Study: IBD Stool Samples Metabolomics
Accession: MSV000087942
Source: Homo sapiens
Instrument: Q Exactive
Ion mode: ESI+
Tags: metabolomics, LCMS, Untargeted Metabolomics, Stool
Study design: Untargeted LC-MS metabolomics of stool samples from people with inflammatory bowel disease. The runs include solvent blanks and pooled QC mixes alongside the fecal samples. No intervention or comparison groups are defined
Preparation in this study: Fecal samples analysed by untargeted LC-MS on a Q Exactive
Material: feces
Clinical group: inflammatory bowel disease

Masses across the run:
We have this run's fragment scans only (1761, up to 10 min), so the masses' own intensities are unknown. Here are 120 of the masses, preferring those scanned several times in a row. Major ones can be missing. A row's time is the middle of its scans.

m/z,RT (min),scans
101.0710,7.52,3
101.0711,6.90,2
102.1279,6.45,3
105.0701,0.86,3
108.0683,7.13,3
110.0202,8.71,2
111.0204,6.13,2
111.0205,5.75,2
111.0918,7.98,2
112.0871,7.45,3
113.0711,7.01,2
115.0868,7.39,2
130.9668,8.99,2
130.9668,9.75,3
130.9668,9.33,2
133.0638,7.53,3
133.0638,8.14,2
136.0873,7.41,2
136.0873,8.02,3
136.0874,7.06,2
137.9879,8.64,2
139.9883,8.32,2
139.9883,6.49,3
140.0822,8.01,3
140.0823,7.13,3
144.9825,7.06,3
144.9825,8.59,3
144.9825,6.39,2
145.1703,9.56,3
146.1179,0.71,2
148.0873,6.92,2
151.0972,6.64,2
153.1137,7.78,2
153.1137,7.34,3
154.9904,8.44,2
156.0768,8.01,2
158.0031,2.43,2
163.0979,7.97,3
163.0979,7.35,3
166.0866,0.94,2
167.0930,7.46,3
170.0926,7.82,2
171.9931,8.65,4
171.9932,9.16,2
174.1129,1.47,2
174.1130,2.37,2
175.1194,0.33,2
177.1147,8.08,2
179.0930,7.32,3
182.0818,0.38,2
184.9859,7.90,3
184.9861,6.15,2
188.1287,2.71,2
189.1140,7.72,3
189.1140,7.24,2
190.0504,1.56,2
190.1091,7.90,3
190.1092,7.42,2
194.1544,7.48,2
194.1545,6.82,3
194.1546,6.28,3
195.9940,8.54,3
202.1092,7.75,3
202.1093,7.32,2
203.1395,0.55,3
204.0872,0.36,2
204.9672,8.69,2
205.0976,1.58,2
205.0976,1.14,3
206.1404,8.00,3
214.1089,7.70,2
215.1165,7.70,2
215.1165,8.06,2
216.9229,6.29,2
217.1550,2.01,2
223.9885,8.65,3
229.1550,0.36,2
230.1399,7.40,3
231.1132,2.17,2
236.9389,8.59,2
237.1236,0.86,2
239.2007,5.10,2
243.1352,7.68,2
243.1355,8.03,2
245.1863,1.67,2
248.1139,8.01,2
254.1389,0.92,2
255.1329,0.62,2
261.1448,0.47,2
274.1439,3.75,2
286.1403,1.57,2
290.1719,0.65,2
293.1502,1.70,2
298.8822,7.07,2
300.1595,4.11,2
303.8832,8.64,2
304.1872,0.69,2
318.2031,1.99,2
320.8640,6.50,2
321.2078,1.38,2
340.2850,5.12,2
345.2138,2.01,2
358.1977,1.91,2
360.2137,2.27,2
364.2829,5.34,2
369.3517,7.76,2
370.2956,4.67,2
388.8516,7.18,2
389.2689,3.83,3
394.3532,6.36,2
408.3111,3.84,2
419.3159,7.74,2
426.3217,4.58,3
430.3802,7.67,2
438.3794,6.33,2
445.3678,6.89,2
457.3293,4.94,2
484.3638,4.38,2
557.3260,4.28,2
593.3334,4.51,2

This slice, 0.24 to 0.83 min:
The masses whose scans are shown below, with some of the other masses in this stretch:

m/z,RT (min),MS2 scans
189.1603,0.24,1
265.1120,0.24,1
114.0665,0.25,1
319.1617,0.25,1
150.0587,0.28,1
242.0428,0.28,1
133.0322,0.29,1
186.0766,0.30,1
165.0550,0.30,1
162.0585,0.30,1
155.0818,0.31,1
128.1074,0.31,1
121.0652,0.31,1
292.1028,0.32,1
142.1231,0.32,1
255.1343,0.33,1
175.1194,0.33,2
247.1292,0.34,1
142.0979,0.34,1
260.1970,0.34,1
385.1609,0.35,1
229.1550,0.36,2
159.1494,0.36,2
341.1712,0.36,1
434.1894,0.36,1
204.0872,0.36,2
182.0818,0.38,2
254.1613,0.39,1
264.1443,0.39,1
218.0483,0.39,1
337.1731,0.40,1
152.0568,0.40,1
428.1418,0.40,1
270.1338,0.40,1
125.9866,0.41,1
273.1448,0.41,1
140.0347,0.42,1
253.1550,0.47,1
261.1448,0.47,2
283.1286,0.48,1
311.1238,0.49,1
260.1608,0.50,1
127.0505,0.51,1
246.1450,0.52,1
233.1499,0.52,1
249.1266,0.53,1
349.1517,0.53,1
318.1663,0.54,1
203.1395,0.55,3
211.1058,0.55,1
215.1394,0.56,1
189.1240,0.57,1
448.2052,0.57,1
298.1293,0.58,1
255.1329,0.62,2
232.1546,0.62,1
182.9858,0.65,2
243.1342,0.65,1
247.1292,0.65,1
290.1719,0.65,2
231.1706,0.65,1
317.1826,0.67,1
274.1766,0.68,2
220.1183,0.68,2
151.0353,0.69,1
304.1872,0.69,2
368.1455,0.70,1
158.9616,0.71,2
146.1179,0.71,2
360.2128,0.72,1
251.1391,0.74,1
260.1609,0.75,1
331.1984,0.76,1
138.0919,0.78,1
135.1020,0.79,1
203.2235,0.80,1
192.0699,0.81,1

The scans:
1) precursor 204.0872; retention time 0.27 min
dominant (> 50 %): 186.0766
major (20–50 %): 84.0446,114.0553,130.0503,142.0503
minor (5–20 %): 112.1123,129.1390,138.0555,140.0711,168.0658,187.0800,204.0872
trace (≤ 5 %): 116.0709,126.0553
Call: Ion C8H14NO5+, likely [M+H]+ of C8H13NO5; structure open. Class: Carboxylic acids and derivatives.
Peak formulas, by exact mass:
  204.0872 C8H14NO5+ (precursor)
  186.0766 C8H12NO4+
  168.0658 C8H10NO3+
  142.0503 C6H8NO3+
  140.0711 C7H10NO2+
  138.0555 C7H8NO2+
  130.0503 C5H8NO3+
  126.0553 C6H8NO2+
  116.0709 C5H10NO2+
  114.0553 C5H8NO2+
  84.0446 C4H6NO+

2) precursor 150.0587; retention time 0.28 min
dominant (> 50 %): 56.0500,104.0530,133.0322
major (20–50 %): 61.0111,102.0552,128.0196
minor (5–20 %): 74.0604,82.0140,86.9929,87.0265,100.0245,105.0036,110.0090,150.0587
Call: Level 2: Methionine | C5H11NO2S | [M+H]+ | CSCCC(N)C(=O)O. Class: Carboxylic acids and derivatives.
Peak formulas, by exact mass:
  150.0587 C5H12NO2S+ (precursor)
  133.0322 C5H9O2S+
  104.0530 C4H10NS+
  102.0552 C4H8NO2+
  87.0265 C4H7S+
  74.0604 C3H8NO+
  61.0111 C2H5S+
  56.0500 C3H6N+

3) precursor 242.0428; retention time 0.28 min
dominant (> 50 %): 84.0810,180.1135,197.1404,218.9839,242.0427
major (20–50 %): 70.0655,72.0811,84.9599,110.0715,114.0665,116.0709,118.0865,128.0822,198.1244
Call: Comes out with scan 1, and the two masses fit one molecule, C8H13NO5, as [M+H]+ there and [M+K]+ here. Without that clue: Fragments with one fitting formula: 118.0865 C5H12NO2+, 116.0709 C5H10NO2+, 114.0665 C4H8N3O+, 110.0715 C5H8N3+, 84.0810 C5H10N+, 72.0811 C4H10N+, 70.0655 C4H8N+. Commonly read as 110.0715 (histidine immonium), 84.0810 (lysine or pipecolate immonium), 70.0655 (proline immonium), though other structures fit.

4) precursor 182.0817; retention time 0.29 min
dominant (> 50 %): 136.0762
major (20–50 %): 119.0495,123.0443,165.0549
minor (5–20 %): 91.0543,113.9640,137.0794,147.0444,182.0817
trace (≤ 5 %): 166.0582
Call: Level 2: Tyrosine | C9H11NO3 | [M+H]+ | NC(Cc1ccc(O)cc1)C(=O)O. (Carboxylic acids and derivatives).
Peak formulas, by exact mass:
  182.0817 C9H12NO3+ (precursor)
  165.0549 C9H9O3+
  147.0444 C9H7O2+
  136.0762 C8H10NO+
  123.0443 C7H7O2+
  119.0495 C8H7O+
  91.0543 C7H7+

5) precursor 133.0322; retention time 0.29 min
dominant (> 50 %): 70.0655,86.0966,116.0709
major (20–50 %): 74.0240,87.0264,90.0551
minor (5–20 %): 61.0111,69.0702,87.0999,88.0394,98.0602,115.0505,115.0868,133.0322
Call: Elutes with scan 2, and the two masses fit one molecule, C5H11NO2S, as [M+H]+ there and [M+H-NH3]+ here. Going by this scan only: Mass differences fit CH2O2 to 87.0264. Fragments with one fitting formula: 69.0702 C5H9+.

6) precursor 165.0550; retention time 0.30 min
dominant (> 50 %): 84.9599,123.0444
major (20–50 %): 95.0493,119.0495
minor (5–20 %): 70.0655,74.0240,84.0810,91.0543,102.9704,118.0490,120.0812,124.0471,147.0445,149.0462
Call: Elutes with scan 4, and the two masses fit one molecule, C9H11NO3, as [M+H]+ there and [M+H-NH3]+ here. From this scan alone: Mass differences fit H2O to 147.0445, C2H2O to 123.0444, CH2O2 to 119.0495. Fragments with one fitting formula: 123.0444 C7H7O2+, 95.0493 C6H7O+, 91.0543 C7H7+.

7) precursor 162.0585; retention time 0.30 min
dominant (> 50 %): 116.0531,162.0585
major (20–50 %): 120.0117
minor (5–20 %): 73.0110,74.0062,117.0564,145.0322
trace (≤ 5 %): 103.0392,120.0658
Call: [M+H]+ of C6H11NO2S; best candidate, uncertain: S-allyl-L-cysteine, C=CCSCC(N)C(=O)O. Class: Carboxylic acids and derivatives.
Peak formulas, by exact mass:
  162.0585 C6H12NO2S+ (precursor)
  145.0322 C6H9O2S+
  120.0117 C3H6NO2S+
  116.0531 C5H10NS+
  74.0062 C2H4NS+
  73.0110 C3H5S+
Ranked candidates for C6H11NO2S [M+H]+:
  S-allyl-L-cysteine, C=CCSCC(N)C(=O)O, p=0.57
  6-methylthiomorpholine-3-carboxylic acid, CC1CNC(C(=O)O)CS1, p=0.05
  5-methylthiomorpholine-3-carboxylic acid, CC1CSCC(C(=O)O)N1, p=0.03
  something else, p=0.35

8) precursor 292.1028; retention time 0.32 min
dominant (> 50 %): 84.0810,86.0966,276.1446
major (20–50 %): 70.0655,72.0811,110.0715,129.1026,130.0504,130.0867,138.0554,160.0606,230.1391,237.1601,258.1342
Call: Composition C11H18NO8+; not identified further. A better scan would help confirm this.
Peak formulas, by exact mass:
  160.0606 C6H10NO4+
  138.0554 C7H8NO2+
  130.0867 C6H12NO2+
  130.0504 C5H8NO3+
  86.0966 C5H12N+
  84.0810 C5H10N+
  72.0811 C4H10N+
  70.0655 C4H8N+
Ranked candidates for C11H17NO8 [M+H]+:
  N-Fructosyl pyroglutamate, O=C(O)C1CCC(=O)N1CC1(O)OC(CO)C(O)C1O, p=0.09
  O=C(O)C1CCC(=O)N1C1OC(CO)C(O)C(O)C1O (in silico), p=0.04
  O=C(O)C1CCC(=O)N1C1(CO)OC(CO)C(O)C1O, p=0.03
  something else, p=0.84

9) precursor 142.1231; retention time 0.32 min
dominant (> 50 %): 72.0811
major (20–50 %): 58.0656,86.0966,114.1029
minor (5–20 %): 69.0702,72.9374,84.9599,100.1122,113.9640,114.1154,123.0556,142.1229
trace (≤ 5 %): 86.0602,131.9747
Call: Ion C8H16NO+, likely [M+H]+ of C8H15NO; structure open.
Peak formulas, by exact mass:
  142.1229 C8H16NO+ (precursor)
  100.1122 C6H14N+
  86.0966 C5H12N+
  86.0602 C4H8NO+
  72.0811 C4H10N+
  69.0702 C5H9+
  58.0656 C3H8N+

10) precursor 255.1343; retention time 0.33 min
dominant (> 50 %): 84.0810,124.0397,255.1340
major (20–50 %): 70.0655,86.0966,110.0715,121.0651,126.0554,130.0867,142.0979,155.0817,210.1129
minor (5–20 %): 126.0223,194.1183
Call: Best ion formula, uncertain: C12H19N2O4+. Class: Carboxylic acids and derivatives.
Peak formulas, by exact mass:
  255.1340 C12H19N2O4+ (precursor)
  210.1129 C11H16NO3+
  194.1183 C11H16NO2+
  155.0817 C7H11N2O2+
  130.0867 C6H12NO2+
  126.0554 C6H8NO2+
  124.0397 C6H6NO2+
  121.0651 C8H9O+
  86.0966 C5H12N+
  84.0810 C5H10N+
  70.0655 C4H8N+
Ranked candidates for C12H18N2O4 [M+H]+:
  Pyridosine, Cc1cc(=O)c(O)cn1CCCCC(N)C(=O)O, p=0.10
  something else, p=0.90

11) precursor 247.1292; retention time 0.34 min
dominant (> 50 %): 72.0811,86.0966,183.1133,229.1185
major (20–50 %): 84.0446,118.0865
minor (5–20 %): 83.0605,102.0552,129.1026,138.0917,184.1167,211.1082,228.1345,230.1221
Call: Tentatively H-glu-val-oh, CC(C)C(NC(=O)C(N)CCC(=O)O)C(=O)O or a related isomer (C10H18N2O5, [M+H]+). Class: Carboxylic acids and derivatives.
Peak formulas, by exact mass:
  229.1185 C10H17N2O4+
  211.1082 C10H15N2O3+
  183.1133 C9H15N2O2+
  138.0917 C8H12NO+
  129.1026 C6H13N2O+
  118.0865 C5H12NO2+
  102.0552 C4H8NO2+
  86.0966 C5H12N+
  84.0446 C4H6NO+
  83.0605 C4H7N2+
  72.0811 C4H10N+

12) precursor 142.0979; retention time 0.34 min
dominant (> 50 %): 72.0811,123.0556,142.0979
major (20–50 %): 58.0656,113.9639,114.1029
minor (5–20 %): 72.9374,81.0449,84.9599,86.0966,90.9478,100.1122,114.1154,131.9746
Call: Best ion formula, uncertain: C6H12N3O+. The call may need more than this one scan.

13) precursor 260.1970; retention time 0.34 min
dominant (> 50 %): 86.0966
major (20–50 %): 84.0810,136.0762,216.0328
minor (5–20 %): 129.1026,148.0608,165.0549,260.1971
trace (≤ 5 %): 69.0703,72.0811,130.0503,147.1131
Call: Tentatively Lysyl-Isoleucine, CCC(C)C(NC(=O)C(N)CCCCN)C(=O)O or a related isomer (C12H25N3O3, [M+H]+). Class: Carboxylic acids and derivatives.
Peak formulas, by exact mass:
  260.1971 C12H26N3O3+ (precursor)
  147.1131 C6H15N2O2+
  136.0762 C8H10NO+
  130.0503 C5H8NO3+
  129.1026 C6H13N2O+
  86.0966 C5H12N+
  84.0810 C5H10N+
  72.0811 C4H10N+
  69.0703 C5H9+

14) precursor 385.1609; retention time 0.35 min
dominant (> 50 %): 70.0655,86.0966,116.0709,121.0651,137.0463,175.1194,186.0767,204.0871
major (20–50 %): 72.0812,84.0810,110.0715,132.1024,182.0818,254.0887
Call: Ion C17H25N2O8+, likely [M+H]+ of C17H24N2O8; structure open. Class: Carboxylic acids and derivatives. A better scan would help confirm this.
Peak formulas, by exact mass:
  204.0871 C8H14NO5+
  186.0767 C8H12NO4+
  182.0818 C9H12NO3+
  132.1024 C6H14NO2+
  121.0651 C8H9O+
  116.0709 C5H10NO2+
  86.0966 C5H12N+
  84.0810 C5H10N+
  72.0812 C4H10N+
  70.0655 C4H8N+
Ranked candidates for C17H24N2O8 [M+H]+:
  O=C(CCC(NCC(O)CO)C(=O)O)NC(Cc1ccc(O)cc1)C(=O)O (in silico), p=0.18
  something else, p=0.82

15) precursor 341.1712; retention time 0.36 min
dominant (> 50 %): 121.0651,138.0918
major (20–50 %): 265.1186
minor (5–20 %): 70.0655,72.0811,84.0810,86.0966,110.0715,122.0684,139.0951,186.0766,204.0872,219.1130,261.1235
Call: Best ion formula, uncertain: C16H25N2O6+.
Peak formulas, by exact mass:
  265.1186 C13H17N2O4+
  261.1235 C14H17N2O3+
  219.1130 C12H15N2O2+
  204.0872 C8H14NO5+
  186.0766 C8H12NO4+
  138.0918 C8H12NO+
  121.0651 C8H9O+
  86.0966 C5H12N+
  84.0810 C5H10N+
  72.0811 C4H10N+
  70.0655 C4H8N+

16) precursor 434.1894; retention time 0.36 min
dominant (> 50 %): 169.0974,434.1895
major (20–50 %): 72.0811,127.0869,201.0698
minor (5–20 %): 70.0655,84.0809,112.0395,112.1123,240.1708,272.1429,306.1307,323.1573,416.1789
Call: Ion C17H32N5O4S2+, likely [M+H]+ of C17H31N5O4S2; structure open. Class: Carboxylic acids and derivatives.
Peak formulas, by exact mass:
  434.1895 C17H32N5O4S2+ (precursor)
  416.1789 C17H30N5O3S2+
  323.1573 C12H27N4O2S2+
  306.1307 C12H24N3O2S2+
  272.1429 C12H22N3O2S+
  240.1708 C12H22N3O2+
  169.0974 C8H13N2O2+
  127.0869 C6H11N2O+
  112.1123 C7H14N+
  112.0395 C5H6NO2+
  84.0809 C5H10N+
  72.0811 C4H10N+
  70.0655 C4H8N+

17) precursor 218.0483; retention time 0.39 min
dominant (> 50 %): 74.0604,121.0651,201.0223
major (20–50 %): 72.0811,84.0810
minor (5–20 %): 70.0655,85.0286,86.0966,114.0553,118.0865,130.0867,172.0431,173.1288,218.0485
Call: [M+H]+ of C8H11NO4S; best candidate, uncertain: Tyramine O-sulfate, NCCc1ccc(OS(=O)(=O)O)cc1. Class: Organic sulfuric acids and derivatives.
Peak formulas, by exact mass:
  218.0485 C8H12NO4S+ (precursor)
  201.0223 C8H9O4S+
  172.0431 C7H10NO2S+
  130.0867 C6H12NO2+
  121.0651 C8H9O+
  118.0865 C5H12NO2+
  114.0553 C5H8NO2+
  86.0966 C5H12N+
  85.0286 C4H5O2+
  84.0810 C5H10N+
  74.0604 C3H8NO+
  72.0811 C4H10N+
  70.0655 C4H8N+
Ranked candidates for C8H11NO4S [M+H]+:
  Tyramine O-sulfate, NCCc1ccc(OS(=O)(=O)O)cc1, p=0.62
  something else, p=0.38

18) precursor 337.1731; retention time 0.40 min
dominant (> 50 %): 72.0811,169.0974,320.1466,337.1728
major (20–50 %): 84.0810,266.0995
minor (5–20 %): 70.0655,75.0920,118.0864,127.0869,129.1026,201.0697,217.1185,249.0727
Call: Best ion formula, uncertain: C13H29N4O2S2+.
Peak formulas, by exact mass:
  337.1728 C13H29N4O2S2+ (precursor)
  320.1466 C13H26N3O2S2+
  266.0995 C9H20N3O2S2+
  249.0727 C9H17N2O2S2+
  201.0697 C8H13N2O2S+
  169.0974 C8H13N2O2+
  129.1026 C6H13N2O+
  127.0869 C6H11N2O+
  118.0864 C5H12NO2+
  84.0810 C5H10N+
  75.0920 C3H11N2+
  72.0811 C4H10N+
  70.0655 C4H8N+
Ranked candidates for C13H28N4O2S2 [M+H]+:
  CSSCC(NC(C)=O)C(=O)NCCCNCCCCN (in silico), p=0.17
  something else, p=0.83

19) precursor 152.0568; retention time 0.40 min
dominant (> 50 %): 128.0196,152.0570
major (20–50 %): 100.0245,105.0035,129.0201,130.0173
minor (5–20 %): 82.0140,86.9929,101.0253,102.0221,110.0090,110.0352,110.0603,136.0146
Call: Best ion formula, uncertain: C5H6N5O+. Much of the strong signal is not assigned to this ion.

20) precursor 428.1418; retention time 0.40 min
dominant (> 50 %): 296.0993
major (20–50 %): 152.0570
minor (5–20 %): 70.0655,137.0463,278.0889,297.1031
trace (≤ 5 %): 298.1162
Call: Ion C16H22N5O9+, likely [M+H]+ of C16H21N5O9; structure open. Class: Purine nucleosides.
Peak formulas, by exact mass:
  298.1162 C11H16N5O5+
  296.0993 C11H14N5O5+
  278.0889 C11H12N5O4+
  152.0570 C5H6N5O+
  137.0463 C5H5N4O+
  70.0655 C4H8N+

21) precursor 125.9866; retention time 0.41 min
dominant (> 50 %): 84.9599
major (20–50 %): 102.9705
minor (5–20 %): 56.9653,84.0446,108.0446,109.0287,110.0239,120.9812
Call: Likely calcium adduct ion: CaC3H4NO2+.

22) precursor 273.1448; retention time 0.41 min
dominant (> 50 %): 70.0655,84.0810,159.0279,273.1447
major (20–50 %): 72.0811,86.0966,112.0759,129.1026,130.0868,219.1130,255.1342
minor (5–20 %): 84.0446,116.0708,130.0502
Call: Ion C12H21N2O5+, likely [M+H]+ of C12H20N2O5; structure open. Class: Diazines.
Peak formulas, by exact mass:
  273.1447 C12H21N2O5+ (precursor)
  255.1342 C12H19N2O4+
  219.1130 C12H15N2O2+
  130.0868 C6H12NO2+
  130.0502 C5H8NO3+
  129.1026 C6H13N2O+
  116.0708 C5H10NO2+
  112.0759 C6H10NO+
  86.0966 C5H12N+
  84.0810 C5H10N+
  84.0446 C4H6NO+
  72.0811 C4H10N+
  70.0655 C4H8N+
Ranked candidates for C12H20N2O5 [M+H]+:
  4-[5-(3,4-dihydroxybutyl)pyrazin-2-yl]butane-1,2,3-triol, OCC(O)CCc1cnc(CC(O)C(O)CO)cn1, p=0.06
  1-[6-(4-hydroxybutyl)pyrazin-2-yl]butane-1,2,3,4-tetrol, OCCCCc1cncc(C(O)C(O)C(O)CO)n1, p=0.05
  something else, p=0.89

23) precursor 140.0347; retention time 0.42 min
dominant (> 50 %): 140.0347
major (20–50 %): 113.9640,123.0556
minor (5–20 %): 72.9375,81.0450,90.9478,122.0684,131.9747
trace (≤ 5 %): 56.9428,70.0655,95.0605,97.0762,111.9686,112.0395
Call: Best ion formula, uncertain: C6H6NO3+.

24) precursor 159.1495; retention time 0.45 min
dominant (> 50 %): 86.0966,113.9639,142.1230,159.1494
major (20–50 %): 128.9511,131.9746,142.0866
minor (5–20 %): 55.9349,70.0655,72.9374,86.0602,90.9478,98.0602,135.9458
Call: Likely C3:0 Cadaverine, CCC(=O)NCCCCCN (C8H18N2O, [M+H]+). Much of the strong signal is not assigned to this ion.

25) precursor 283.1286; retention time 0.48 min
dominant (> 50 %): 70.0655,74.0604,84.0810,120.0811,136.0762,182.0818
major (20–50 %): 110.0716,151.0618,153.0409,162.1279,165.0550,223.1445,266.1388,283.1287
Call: Best ion formula, uncertain: C13H19N2O5+. Class: Carboxylic acids and derivatives.
Peak formulas, by exact mass:
  283.1287 C13H19N2O5+ (precursor)
  182.0818 C9H12NO3+
  165.0550 C9H9O3+
  162.1279 C11H16N+
  136.0762 C8H10NO+
  120.0811 C8H10N+
  84.0810 C5H10N+
  74.0604 C3H8NO+
  70.0655 C4H8N+
Ranked candidates for C13H18N2O5 [M+H]+:
  Thr-Tyr, CC(O)C(N)C(=O)NC(Cc1ccc(O)cc1)C(=O)O, p=0.16
  something else, p=0.84

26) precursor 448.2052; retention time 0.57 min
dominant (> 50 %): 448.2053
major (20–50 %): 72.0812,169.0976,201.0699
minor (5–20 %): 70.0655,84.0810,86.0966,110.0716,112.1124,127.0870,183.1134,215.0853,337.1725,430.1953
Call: Mass differences fit H2O to 430.1953. Ranked ion formulas (unconfirmed): C26H30N3O2S+, score 0.64; C20H31N3NaO7+, score 0.11. Top candidate: [M+H]+ of C26H29N3O2S. Assuming C26H30N3O2S+: assigned product ions: 430.1953 C26H28N3OS+, 183.1134 C9H15N2O2+, 169.0976 C8H13N2O2+, 127.0870 C6H11N2O+, 112.1124 C7H14N+, 110.0716 C5H8N3+, 86.0966 C5H12N+, 84.0810 C5H10N+, 72.0812 C4H10N+, 70.0655 C4H8N+.

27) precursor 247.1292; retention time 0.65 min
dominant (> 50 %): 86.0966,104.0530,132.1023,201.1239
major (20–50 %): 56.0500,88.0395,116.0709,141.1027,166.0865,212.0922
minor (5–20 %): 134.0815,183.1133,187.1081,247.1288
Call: Tentatively Asp-Ile, CCC(C)C(NC(=O)C(N)CC(=O)O)C(=O)O or a related isomer (C10H18N2O5, [M+H]+). Class: Carboxylic acids and derivatives.
Peak formulas, by exact mass:
  247.1288 C10H19N2O5+ (precursor)
  212.0922 C10H14NO4+
  201.1239 C9H17N2O3+
  187.1081 C8H15N2O3+
  183.1133 C9H15N2O2+
  166.0865 C9H12NO2+
  141.1027 C7H13N2O+
  134.0815 C5H12NO3+
  132.1023 C6H14NO2+
  116.0709 C5H10NO2+
  88.0395 C3H6NO2+
  86.0966 C5H12N+
  56.0500 C3H6N+

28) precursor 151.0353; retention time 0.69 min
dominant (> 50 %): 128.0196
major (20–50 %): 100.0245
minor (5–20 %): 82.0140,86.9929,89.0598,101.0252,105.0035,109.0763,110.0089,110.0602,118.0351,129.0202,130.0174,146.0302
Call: Likely magnesium adduct ion: MgC5H7N2O2+.

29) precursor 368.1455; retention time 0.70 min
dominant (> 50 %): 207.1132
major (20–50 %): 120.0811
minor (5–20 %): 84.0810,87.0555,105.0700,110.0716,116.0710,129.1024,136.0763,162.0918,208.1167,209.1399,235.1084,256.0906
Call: Likely Ser-Phe-Asp, NC(CO)C(=O)NC(Cc1ccccc1)C(=O)NC(CC(=O)O)C(=O)O or a close isomer (C16H21N3O7, [M+H]+). Class: Polypeptides.
Peak formulas, by exact mass:
  235.1084 C12H15N2O3+
  207.1132 C11H15N2O2+
  162.0918 C10H12NO+
  136.0763 C8H10NO+
  129.1024 C6H13N2O+
  120.0811 C8H10N+
  116.0710 C5H10NO2+
  110.0716 C5H8N3+
  105.0700 C8H9+
  87.0555 C3H7N2O+
  84.0810 C5H10N+

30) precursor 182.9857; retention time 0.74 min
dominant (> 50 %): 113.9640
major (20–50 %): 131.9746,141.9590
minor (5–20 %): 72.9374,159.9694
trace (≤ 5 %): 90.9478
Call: Reads as inorganic or metal-containing ion.

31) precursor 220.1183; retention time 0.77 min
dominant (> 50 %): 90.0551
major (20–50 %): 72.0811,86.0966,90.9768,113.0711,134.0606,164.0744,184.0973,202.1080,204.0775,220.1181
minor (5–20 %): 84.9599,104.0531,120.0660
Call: Ion C9H18NO5+, likely [M+H]+ of C9H17NO5; structure open.
Peak formulas, by exact mass:
  220.1181 C9H18NO5+ (precursor)
  202.1080 C9H16NO4+
  184.0973 C9H14NO3+
  134.0606 C8H8NO+
  120.0660 C4H10NO3+
  90.0551 C3H8NO2+
  86.0966 C5H12N+
  72.0811 C4H10N+
Ranked candidates for C9H17NO5 [M+H]+:
  pantothenic acid, CC(C)(CO)C(O)C(=O)NCCC(=O)O, p=0.38
  Boc-Thr-OH, CC(O)C(NC(=O)OC(C)(C)C)C(=O)O, p=0.04
  COC(=O)CNC(=O)C(O)C(C)(C)CO, p=0.04
  something else, p=0.54

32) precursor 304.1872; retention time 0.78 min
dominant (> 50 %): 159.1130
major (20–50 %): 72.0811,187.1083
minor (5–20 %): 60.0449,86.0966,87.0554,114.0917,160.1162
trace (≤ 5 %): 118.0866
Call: Tentatively Ser-Val-Val, CC(C)C(NC(=O)C(NC(=O)C(N)CO)C(C)C)C(=O)O or a related isomer (C13H25N3O5, [M+H]+). Class: Polypeptides.
Peak formulas, by exact mass:
  187.1083 C8H15N2O3+
  159.1130 C7H15N2O2+
  118.0866 C5H12NO2+
  114.0917 C6H12NO+
  87.0554 C3H7N2O+
  86.0966 C5H12N+
  72.0811 C4H10N+
  60.0449 C2H6NO+

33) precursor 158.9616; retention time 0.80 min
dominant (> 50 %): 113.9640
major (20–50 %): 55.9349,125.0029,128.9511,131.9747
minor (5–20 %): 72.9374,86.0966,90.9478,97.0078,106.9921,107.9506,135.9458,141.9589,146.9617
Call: Reads as salt cluster ion.

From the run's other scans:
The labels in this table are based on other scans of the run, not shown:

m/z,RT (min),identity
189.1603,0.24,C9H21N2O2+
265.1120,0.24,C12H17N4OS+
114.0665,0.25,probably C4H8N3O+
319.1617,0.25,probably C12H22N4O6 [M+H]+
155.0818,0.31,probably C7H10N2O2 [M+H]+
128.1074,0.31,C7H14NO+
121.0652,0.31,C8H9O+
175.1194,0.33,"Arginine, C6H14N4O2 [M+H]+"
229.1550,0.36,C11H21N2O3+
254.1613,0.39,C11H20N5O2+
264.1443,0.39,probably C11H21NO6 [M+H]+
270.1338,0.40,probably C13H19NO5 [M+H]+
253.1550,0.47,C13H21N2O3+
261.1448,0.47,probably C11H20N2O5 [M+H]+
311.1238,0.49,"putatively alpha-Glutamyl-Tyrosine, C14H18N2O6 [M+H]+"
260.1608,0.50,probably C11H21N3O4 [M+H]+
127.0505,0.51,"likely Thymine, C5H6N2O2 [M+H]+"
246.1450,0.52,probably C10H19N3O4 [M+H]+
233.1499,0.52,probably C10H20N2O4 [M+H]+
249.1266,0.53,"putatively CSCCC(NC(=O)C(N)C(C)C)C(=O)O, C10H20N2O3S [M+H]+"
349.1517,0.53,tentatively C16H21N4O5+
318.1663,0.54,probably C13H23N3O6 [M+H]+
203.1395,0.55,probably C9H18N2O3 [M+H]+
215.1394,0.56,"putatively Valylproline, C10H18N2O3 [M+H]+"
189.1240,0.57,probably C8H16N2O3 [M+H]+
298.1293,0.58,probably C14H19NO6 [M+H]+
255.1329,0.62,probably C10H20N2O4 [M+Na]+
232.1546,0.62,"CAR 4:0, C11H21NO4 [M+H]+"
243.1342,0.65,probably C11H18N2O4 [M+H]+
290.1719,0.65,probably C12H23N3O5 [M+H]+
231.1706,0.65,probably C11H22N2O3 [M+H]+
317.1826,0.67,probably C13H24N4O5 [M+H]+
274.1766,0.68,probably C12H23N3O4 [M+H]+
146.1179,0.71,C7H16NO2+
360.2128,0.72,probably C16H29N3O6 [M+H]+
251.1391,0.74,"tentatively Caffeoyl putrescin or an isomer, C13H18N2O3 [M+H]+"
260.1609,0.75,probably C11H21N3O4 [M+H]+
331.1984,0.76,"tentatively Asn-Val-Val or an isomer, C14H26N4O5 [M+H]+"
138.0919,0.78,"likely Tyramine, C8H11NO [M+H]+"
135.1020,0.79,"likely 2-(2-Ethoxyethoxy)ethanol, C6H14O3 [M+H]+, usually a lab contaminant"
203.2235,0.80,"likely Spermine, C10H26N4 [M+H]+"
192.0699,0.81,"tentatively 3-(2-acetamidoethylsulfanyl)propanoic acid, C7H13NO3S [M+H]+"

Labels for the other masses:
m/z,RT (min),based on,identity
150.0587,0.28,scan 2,"putatively Methionine, C5H11NO2S [M+H]+"
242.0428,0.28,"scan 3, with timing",probably [M+K]+ of the molecule that gives 204.0872 (C8H13NO5)
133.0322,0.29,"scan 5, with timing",probably [M+H-NH3]+ of the molecule that gives 150.0587 (putatively Methionine)
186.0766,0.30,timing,probably [M+H-H2O]+ of the molecule that gives 204.0872 (C8H13NO5)
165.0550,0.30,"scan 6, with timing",probably [M+H-NH3]+ of the molecule that gives 182.0818 (putatively Tyrosine)
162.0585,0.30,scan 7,"tentatively S-allyl-L-cysteine, C6H11NO2S [M+H]+"
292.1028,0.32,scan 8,probably C11H18NO8+
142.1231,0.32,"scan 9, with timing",probably [M+H-NH3]+ of the molecule that gives 159.1494 (likely C3:0 Cadaverine)
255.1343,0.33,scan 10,tentatively C12H19N2O4+
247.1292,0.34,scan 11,"tentatively H-glu-val-oh or an isomer, C10H18N2O5 [M+H]+"
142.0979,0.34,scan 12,tentatively C6H12N3O+
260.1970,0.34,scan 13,"tentatively Lysyl-Isoleucine or an isomer, C12H25N3O3 [M+H]+"
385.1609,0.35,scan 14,probably C17H24N2O8 [M+H]+
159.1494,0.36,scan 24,"likely C3:0 Cadaverine, C8H18N2O [M+H]+ (the spectrum may be mixed)"
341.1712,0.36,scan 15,tentatively C16H25N2O6+
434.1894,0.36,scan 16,probably C17H31N5O4S2 [M+H]+
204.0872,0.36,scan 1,probably C8H13NO5 [M+H]+
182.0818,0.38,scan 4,"putatively Tyrosine, C9H11NO3 [M+H]+"
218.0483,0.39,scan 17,"tentatively Tyramine O-sulfate, C8H11NO4S [M+H]+"
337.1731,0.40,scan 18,tentatively C13H29N4O2S2+
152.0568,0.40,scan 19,tentatively C5H6N5O+ (the spectrum may be mixed)
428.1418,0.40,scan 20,probably C16H21N5O9 [M+H]+
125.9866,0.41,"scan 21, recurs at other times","probably a calcium adduct ion (perhaps background, or a peak's tail)"
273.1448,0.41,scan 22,probably C12H20N2O5 [M+H]+
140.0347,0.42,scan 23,tentatively C6H6NO3+
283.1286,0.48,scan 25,tentatively C13H19N2O5+
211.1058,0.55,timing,probably [M+Na]+ of the molecule that gives 189.1240 (C8H16N2O3)
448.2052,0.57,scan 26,no label
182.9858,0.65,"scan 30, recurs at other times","probably an inorganic or metal-containing ion (perhaps background, or a peak's tail)"
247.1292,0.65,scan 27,"tentatively Asp-Ile or an isomer, C10H18N2O5 [M+H]+"
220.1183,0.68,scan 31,probably C9H17NO5 [M+H]+
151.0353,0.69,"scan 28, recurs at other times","probably a magnesium adduct ion (perhaps background, or a peak's tail)"
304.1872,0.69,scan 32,"tentatively Ser-Val-Val or an isomer, C13H25N3O5 [M+H]+"
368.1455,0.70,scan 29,"likely Ser-Phe-Asp or an isomer, C16H21N3O7 [M+H]+"
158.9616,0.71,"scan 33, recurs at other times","probably a salt cluster ion (perhaps background, or a peak's tail)"

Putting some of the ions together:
- At 0.28 min, 2 masses probably come from one molecule, putatively Methionine (C5H11NO2S): 150.0587 [M+H]+ and 133.0322 [M+H-NH3]+.
- At 0.36 min, 2 masses probably come from one molecule, likely C3:0 Cadaverine (C8H18N2O): 159.1494 [M+H]+ and 142.1231 [M+H-NH3]+.
- At 0.36 min, 3 masses probably come from one molecule, C8H13NO5: 204.0872 [M+H]+, 242.0428 [M+K]+ and 186.0766 [M+H-H2O]+.
- At 0.38 min, 2 masses probably come from one molecule, putatively Tyrosine (C9H11NO3): 182.0818 [M+H]+ and 165.0550 [M+H-NH3]+.
- At 0.57 min, 2 masses probably come from one molecule, C8H16N2O3: 189.1240 [M+H]+ and 211.1058 [M+Na]+.